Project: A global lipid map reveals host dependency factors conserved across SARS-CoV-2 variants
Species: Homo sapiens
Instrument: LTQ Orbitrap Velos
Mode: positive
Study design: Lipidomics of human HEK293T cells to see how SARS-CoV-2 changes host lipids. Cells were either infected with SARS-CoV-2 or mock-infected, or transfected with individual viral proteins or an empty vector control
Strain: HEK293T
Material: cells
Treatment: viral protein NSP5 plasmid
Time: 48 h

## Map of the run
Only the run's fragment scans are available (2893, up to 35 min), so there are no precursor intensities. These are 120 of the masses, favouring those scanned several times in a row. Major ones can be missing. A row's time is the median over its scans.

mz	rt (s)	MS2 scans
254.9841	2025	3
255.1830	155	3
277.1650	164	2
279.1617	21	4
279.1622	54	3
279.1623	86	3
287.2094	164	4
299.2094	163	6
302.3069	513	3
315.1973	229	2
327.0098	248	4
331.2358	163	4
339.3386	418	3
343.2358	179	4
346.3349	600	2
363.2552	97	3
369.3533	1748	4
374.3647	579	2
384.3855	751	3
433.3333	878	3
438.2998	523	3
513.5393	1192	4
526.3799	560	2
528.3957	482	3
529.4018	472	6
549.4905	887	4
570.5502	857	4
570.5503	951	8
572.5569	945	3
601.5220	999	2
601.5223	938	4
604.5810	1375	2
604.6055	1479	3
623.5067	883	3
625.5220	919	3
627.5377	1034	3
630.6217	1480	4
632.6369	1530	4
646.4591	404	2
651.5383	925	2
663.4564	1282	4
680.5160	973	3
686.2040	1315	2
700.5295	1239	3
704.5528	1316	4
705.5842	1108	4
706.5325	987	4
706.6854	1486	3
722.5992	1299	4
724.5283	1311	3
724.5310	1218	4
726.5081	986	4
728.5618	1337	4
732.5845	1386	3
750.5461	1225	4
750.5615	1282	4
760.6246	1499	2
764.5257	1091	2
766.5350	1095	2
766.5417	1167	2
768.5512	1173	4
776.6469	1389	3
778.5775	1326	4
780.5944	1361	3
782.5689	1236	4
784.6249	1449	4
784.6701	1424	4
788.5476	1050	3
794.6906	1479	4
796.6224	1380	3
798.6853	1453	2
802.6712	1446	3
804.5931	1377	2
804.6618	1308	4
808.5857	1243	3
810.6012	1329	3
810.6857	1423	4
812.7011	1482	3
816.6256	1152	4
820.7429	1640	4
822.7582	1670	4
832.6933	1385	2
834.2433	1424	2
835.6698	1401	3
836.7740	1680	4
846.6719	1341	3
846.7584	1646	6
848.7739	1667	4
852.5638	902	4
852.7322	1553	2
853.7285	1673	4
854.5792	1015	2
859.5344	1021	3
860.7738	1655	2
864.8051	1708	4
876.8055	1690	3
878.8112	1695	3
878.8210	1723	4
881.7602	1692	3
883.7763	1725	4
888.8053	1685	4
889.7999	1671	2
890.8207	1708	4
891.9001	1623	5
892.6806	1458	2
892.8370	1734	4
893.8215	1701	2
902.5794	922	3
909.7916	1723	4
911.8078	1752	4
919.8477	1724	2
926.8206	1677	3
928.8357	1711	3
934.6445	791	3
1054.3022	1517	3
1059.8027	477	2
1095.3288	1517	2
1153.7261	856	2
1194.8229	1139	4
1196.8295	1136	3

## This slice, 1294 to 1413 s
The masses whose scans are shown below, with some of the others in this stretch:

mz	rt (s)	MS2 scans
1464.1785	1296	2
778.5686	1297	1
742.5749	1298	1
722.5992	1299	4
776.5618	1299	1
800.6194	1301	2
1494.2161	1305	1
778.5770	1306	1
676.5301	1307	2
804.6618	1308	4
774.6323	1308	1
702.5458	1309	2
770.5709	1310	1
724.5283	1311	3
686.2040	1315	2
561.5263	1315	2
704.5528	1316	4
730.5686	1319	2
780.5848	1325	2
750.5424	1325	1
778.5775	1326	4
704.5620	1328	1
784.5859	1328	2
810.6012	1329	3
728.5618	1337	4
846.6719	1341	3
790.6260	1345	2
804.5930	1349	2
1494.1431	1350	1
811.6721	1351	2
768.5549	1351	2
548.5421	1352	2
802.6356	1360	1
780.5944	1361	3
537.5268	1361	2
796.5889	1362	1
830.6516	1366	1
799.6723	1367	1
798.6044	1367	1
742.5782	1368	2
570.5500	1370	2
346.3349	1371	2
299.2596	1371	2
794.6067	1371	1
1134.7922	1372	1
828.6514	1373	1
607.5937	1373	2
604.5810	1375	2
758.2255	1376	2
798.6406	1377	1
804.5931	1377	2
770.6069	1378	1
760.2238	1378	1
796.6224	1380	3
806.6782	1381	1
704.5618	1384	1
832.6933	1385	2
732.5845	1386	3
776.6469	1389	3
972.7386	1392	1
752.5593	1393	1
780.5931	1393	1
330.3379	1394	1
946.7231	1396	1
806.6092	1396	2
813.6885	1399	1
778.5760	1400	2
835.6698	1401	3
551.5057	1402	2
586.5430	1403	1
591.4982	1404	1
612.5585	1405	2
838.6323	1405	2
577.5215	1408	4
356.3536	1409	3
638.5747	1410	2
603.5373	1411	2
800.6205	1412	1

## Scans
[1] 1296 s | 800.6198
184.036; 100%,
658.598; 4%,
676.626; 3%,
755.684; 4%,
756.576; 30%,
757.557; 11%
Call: Ion formula probably C45H87NO8P+.

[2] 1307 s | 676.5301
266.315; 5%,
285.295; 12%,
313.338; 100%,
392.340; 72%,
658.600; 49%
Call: Composition C37H75NO7P+; not identified further. A better scan would help confirm this. Much of the strong signal is not assigned to this ion.

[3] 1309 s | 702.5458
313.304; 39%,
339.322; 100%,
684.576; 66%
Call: Ion formula probably C39H77NO7P+. Much of the strong signal is not assigned to this ion.

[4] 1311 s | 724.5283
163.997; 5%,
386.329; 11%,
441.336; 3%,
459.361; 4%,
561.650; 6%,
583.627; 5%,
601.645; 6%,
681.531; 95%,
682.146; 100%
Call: Composition C39H76NNaO7P+; not identified further. A better scan would help confirm this. Much of the strong signal is not assigned to this ion.

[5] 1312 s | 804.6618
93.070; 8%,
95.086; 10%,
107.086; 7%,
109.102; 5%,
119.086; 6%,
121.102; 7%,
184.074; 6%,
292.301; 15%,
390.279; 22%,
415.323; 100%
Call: By mass alone: 121.102 C9H13+, 119.086 C9H11+, 109.102 C8H13+, 107.086 C8H11+, 95.086 C7H11+, 93.070 C7H9+.

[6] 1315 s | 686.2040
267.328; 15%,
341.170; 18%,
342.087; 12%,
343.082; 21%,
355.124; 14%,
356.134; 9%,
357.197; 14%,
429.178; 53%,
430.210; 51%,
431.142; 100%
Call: Likely siloxane background ion. A better scan would help confirm this.

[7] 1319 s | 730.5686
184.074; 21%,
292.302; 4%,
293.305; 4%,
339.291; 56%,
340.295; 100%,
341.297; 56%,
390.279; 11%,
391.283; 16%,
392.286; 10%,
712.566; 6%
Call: Ion formula probably C41H79NO7P+. What was isolated is the M+2 isotope of that ion.

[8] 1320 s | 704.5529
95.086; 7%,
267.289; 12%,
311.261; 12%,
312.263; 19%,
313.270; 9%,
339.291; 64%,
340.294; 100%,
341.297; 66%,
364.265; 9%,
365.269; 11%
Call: By mass alone: 95.086 C7H11+.

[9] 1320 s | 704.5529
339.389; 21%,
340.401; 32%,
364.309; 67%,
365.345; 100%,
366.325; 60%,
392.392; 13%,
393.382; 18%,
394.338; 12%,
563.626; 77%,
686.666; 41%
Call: Ion formula probably C39H77NO7P+. What was isolated is the M+2 isotope of that ion.

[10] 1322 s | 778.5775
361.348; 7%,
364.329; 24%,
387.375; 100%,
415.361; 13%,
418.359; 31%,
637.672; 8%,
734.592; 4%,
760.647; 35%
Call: Ion formula probably C45H81NO7P+.

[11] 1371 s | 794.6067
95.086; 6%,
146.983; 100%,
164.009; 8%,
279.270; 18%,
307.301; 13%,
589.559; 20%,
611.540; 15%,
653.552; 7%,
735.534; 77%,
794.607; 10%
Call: Tentatively the lipid PC O-36:2 (C44H86NO7P, [M+Na]+).
Fragment ions:
m/z 95.086 C7H11+
m/z 146.983 C2H5NaO4P+
m/z 164.009 C2H8NNaO4P+
m/z 279.270 C19H35O+
m/z 307.301 C21H39O+
m/z 589.559 C39H73O3+
m/z 611.540 C39H72NaO3+
m/z 735.534 C41H77NaO7P+ (C3H9N lost)
m/z 794.607 C44H86NNaO7P+ (precursor)

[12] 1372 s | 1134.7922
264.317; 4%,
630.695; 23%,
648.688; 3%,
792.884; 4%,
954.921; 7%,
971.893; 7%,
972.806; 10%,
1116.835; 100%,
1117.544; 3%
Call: Ion formula probably C60H112NO18+. A better scan would help confirm this. Much of the strong signal is not assigned to this ion.

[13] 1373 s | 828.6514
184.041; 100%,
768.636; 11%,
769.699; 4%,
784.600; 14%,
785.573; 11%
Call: Ion formula probably C47H91NO8P+. A better scan would help confirm this. Much of the strong signal is not assigned to this ion.

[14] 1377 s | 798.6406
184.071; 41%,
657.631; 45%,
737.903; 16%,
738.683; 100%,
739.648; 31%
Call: Ion formula probably C46H89NO7P+.

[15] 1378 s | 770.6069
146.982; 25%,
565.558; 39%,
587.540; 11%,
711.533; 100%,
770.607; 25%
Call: C42H86NNaO7P+; most likely C42H86NO7P as [M+Na]+. No structure assigned.
Fragment ions:
m/z 146.982 C2H5NaO4P+
m/z 565.558 C37H73O3+
m/z 587.540 C37H72NaO3+
m/z 711.533 C39H77NaO7P+ (C3H9N lost)
m/z 770.607 C42H86NNaO7P+ (precursor)

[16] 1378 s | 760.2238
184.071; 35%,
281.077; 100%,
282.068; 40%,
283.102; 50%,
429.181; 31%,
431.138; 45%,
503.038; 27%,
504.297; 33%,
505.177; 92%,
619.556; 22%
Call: Likely siloxane background ion. A better scan would help confirm this.

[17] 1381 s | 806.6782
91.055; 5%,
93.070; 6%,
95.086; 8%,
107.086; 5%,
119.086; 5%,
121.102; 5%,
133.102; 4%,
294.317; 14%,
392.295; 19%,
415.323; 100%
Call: By mass alone: 121.102 C9H13+, 119.086 C9H11+, 107.086 C8H11+, 95.086 C7H11+, 93.070 C7H9+.

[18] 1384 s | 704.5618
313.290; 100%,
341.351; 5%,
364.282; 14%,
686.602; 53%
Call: Ion formula probably C39H79NO7P+. A better scan would help confirm this.
Fragment ions:
m/z 313.290 C23H37+

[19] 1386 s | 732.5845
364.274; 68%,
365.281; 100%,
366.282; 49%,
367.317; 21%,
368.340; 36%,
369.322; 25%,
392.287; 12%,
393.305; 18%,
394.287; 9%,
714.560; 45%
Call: Ion formula probably C41H81NO7P+. What was isolated is the M+2 isotope of that ion.

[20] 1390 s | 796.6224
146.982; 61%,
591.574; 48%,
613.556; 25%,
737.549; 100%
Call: Ion formula probably C44H88NNaO7P+. Likely class: Glycerophospholipids.
Fragment ions:
m/z 146.982 C2H5NaO4P+
m/z 613.556 C39H74NaO3+
m/z 737.549 C41H79NaO7P+ (C3H9N lost)

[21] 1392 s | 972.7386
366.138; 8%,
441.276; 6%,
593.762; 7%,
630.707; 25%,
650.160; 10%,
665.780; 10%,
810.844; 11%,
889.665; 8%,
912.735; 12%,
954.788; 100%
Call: Ion formula probably C54H102NO13+. A better scan would help confirm this.

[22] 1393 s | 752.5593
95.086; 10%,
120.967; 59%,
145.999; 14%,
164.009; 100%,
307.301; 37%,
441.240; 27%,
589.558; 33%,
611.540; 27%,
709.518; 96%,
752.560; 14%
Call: C41H80NNaO7P+; most likely C41H80NO7P as [M+Na]+. No structure assigned. A better scan would help confirm this.
Fragment ions:
m/z 95.086 C7H11+
m/z 145.999 C2H6NNaO3P+
m/z 164.009 C2H8NNaO4P+
m/z 307.301 C21H39O+
m/z 441.240 C21H39NaO6P+
m/z 589.558 C39H73O3+
m/z 611.540 C39H72NaO3+
m/z 709.518 C39H75NaO7P+ (C2H5N lost)
m/z 752.560 C41H80NNaO7P+ (precursor)

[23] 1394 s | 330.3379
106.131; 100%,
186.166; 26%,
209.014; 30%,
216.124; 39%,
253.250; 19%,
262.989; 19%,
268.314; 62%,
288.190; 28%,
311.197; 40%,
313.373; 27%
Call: Ion formula probably C20H44NO2+. Much of the strong signal is not assigned to this ion.

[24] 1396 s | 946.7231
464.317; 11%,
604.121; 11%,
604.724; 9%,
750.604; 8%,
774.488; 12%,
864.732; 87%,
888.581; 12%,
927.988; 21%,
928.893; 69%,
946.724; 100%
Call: Ion formula probably C52H100NO13+. A better scan would help confirm this.

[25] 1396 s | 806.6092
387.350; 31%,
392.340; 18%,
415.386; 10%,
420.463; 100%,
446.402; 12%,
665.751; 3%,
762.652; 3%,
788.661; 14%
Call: Ion formula probably C47H85NO7P+. Much of the strong signal is not assigned to this ion.

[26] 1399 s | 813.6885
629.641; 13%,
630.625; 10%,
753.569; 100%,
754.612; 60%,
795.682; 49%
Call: Ion formula probably C47H94N2O6P+. A better scan would help confirm this.

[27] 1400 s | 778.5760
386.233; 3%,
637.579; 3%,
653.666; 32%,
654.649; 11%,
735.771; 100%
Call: Ion formula probably C43H82NNaO7P+. A better scan would help confirm this. Much of the strong signal is not assigned to this ion.

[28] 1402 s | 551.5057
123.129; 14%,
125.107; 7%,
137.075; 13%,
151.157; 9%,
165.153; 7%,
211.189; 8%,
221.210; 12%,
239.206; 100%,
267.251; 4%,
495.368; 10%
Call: Composition C35H67O4+; not identified further. A better scan would help confirm this. Much of the strong signal is not assigned to this ion.

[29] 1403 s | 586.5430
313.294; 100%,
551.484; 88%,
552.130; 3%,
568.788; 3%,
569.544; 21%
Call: Composition C35H72NO5+; not identified further. A better scan would help confirm this. Much of the strong signal is not assigned to this ion.

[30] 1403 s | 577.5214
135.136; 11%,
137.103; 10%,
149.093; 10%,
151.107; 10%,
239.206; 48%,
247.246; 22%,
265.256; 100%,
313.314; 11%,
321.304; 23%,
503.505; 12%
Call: Ion formula probably C37H69O4+. Much of the strong signal is not assigned to this ion.

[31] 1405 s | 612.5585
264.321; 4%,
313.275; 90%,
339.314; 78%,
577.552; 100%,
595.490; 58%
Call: Composition C37H74NO5+; not identified further. Likely class: Glycerolipids.
Fragment ions:
m/z 313.275 C19H37O3+

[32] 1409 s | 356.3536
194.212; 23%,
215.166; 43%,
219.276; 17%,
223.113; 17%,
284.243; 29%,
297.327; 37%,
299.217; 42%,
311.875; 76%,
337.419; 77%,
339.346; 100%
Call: Ion formula probably C22H46NO2+.

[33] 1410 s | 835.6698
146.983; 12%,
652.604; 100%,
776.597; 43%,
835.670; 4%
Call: [M+Na]+ of SM 42:2;O2, C47H93N2O6P.
Fragment ions:
m/z 146.983 C2H5NaO4P+
m/z 776.597 C44H84NNaO6P+ (C3H9N lost)
m/z 835.670 C47H93N2NaO6P+ (precursor)

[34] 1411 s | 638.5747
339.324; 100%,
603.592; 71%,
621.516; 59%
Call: Ion formula probably C39H76NO5+. Much of the strong signal is not assigned to this ion.

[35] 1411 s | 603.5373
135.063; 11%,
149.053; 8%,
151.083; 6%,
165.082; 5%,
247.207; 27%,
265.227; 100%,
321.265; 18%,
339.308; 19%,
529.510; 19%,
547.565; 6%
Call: Ion formula probably C39H71O4+. Much of the strong signal is not assigned to this ion.

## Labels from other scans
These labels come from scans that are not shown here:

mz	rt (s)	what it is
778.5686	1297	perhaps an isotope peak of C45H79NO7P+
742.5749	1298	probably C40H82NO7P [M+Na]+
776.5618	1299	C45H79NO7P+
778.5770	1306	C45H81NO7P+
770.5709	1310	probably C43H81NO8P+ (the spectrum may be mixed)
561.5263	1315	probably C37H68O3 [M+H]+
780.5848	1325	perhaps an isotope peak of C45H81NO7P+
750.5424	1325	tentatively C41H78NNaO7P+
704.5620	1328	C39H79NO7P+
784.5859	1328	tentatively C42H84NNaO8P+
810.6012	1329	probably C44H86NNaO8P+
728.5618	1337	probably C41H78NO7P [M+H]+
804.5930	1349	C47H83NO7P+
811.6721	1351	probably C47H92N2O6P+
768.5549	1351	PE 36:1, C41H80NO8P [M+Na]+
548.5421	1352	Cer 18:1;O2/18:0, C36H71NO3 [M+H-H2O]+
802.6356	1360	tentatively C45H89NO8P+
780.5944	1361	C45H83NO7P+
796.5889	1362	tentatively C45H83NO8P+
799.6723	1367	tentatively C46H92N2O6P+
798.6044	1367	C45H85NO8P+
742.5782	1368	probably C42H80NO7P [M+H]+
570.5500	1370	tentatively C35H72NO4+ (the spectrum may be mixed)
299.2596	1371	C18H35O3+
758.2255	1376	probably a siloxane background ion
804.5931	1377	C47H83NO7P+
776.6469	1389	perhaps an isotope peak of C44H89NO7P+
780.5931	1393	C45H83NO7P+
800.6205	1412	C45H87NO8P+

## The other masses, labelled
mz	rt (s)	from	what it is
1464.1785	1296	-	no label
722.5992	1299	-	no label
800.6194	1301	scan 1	tentatively C45H87NO8P+
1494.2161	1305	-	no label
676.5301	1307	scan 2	probably C37H75NO7P+ (the spectrum may be mixed)
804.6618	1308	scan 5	no label
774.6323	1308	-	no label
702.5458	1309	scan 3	tentatively C39H77NO7P+ (the spectrum may be mixed)
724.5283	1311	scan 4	probably C39H76NNaO7P+ (the spectrum may be mixed)
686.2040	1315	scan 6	probably a siloxane background ion
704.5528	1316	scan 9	perhaps an isotope peak of C39H77NO7P+
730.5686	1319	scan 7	perhaps an isotope peak of C41H79NO7P+
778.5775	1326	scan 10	tentatively C45H81NO7P+
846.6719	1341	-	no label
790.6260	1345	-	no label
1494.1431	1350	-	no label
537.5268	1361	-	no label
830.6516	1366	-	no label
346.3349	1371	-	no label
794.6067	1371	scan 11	tentatively PC O-36:2, C44H86NO7P [M+Na]+
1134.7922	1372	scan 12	tentatively C60H112NO18+ (the spectrum may be mixed)
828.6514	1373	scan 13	tentatively C47H91NO8P+ (the spectrum may be mixed)
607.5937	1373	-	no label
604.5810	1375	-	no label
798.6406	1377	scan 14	tentatively C46H89NO7P+
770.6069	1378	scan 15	probably C42H86NO7P [M+Na]+
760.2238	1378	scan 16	probably a siloxane background ion
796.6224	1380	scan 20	tentatively C44H88NNaO7P+
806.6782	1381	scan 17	no label
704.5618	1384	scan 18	tentatively C39H79NO7P+
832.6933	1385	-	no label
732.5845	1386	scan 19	perhaps an isotope peak of C41H81NO7P+
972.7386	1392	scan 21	tentatively C54H102NO13+
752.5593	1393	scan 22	probably C41H80NO7P [M+Na]+
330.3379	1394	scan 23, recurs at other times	tentatively C20H44NO2+ (the spectrum may be mixed) (perhaps background, or a peak's tail)
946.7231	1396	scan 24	tentatively C52H100NO13+
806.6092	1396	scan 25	tentatively C47H85NO7P+ (the spectrum may be mixed)
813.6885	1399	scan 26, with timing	probably [M+H]+ of the molecule that gives 835.6698 (SM 42:2;O2)
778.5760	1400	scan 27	tentatively C43H82NNaO7P+ (the spectrum may be mixed)
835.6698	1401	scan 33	SM 42:2;O2, C47H93N2O6P [M+Na]+
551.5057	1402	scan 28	probably C35H67O4+ (the spectrum may be mixed)
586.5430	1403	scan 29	probably C35H72NO5+ (the spectrum may be mixed)
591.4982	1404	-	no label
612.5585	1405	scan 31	C37H74NO5+
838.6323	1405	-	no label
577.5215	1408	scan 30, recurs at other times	tentatively C37H69O4+ (the spectrum may be mixed) (perhaps background, or a peak's tail)
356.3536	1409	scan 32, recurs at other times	tentatively C22H46NO2+ (perhaps background, or a peak's tail)
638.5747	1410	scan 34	tentatively C39H76NO5+ (the spectrum may be mixed)
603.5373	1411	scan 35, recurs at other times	tentatively C39H71O4+ (the spectrum may be mixed) (perhaps background, or a peak's tail)

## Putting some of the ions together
- At 1401 s, 2 masses probably come from one molecule, SM 42:2;O2 (C47H93N2O6P): 835.6698 [M+Na]+ and 813.6885 [M+H]+.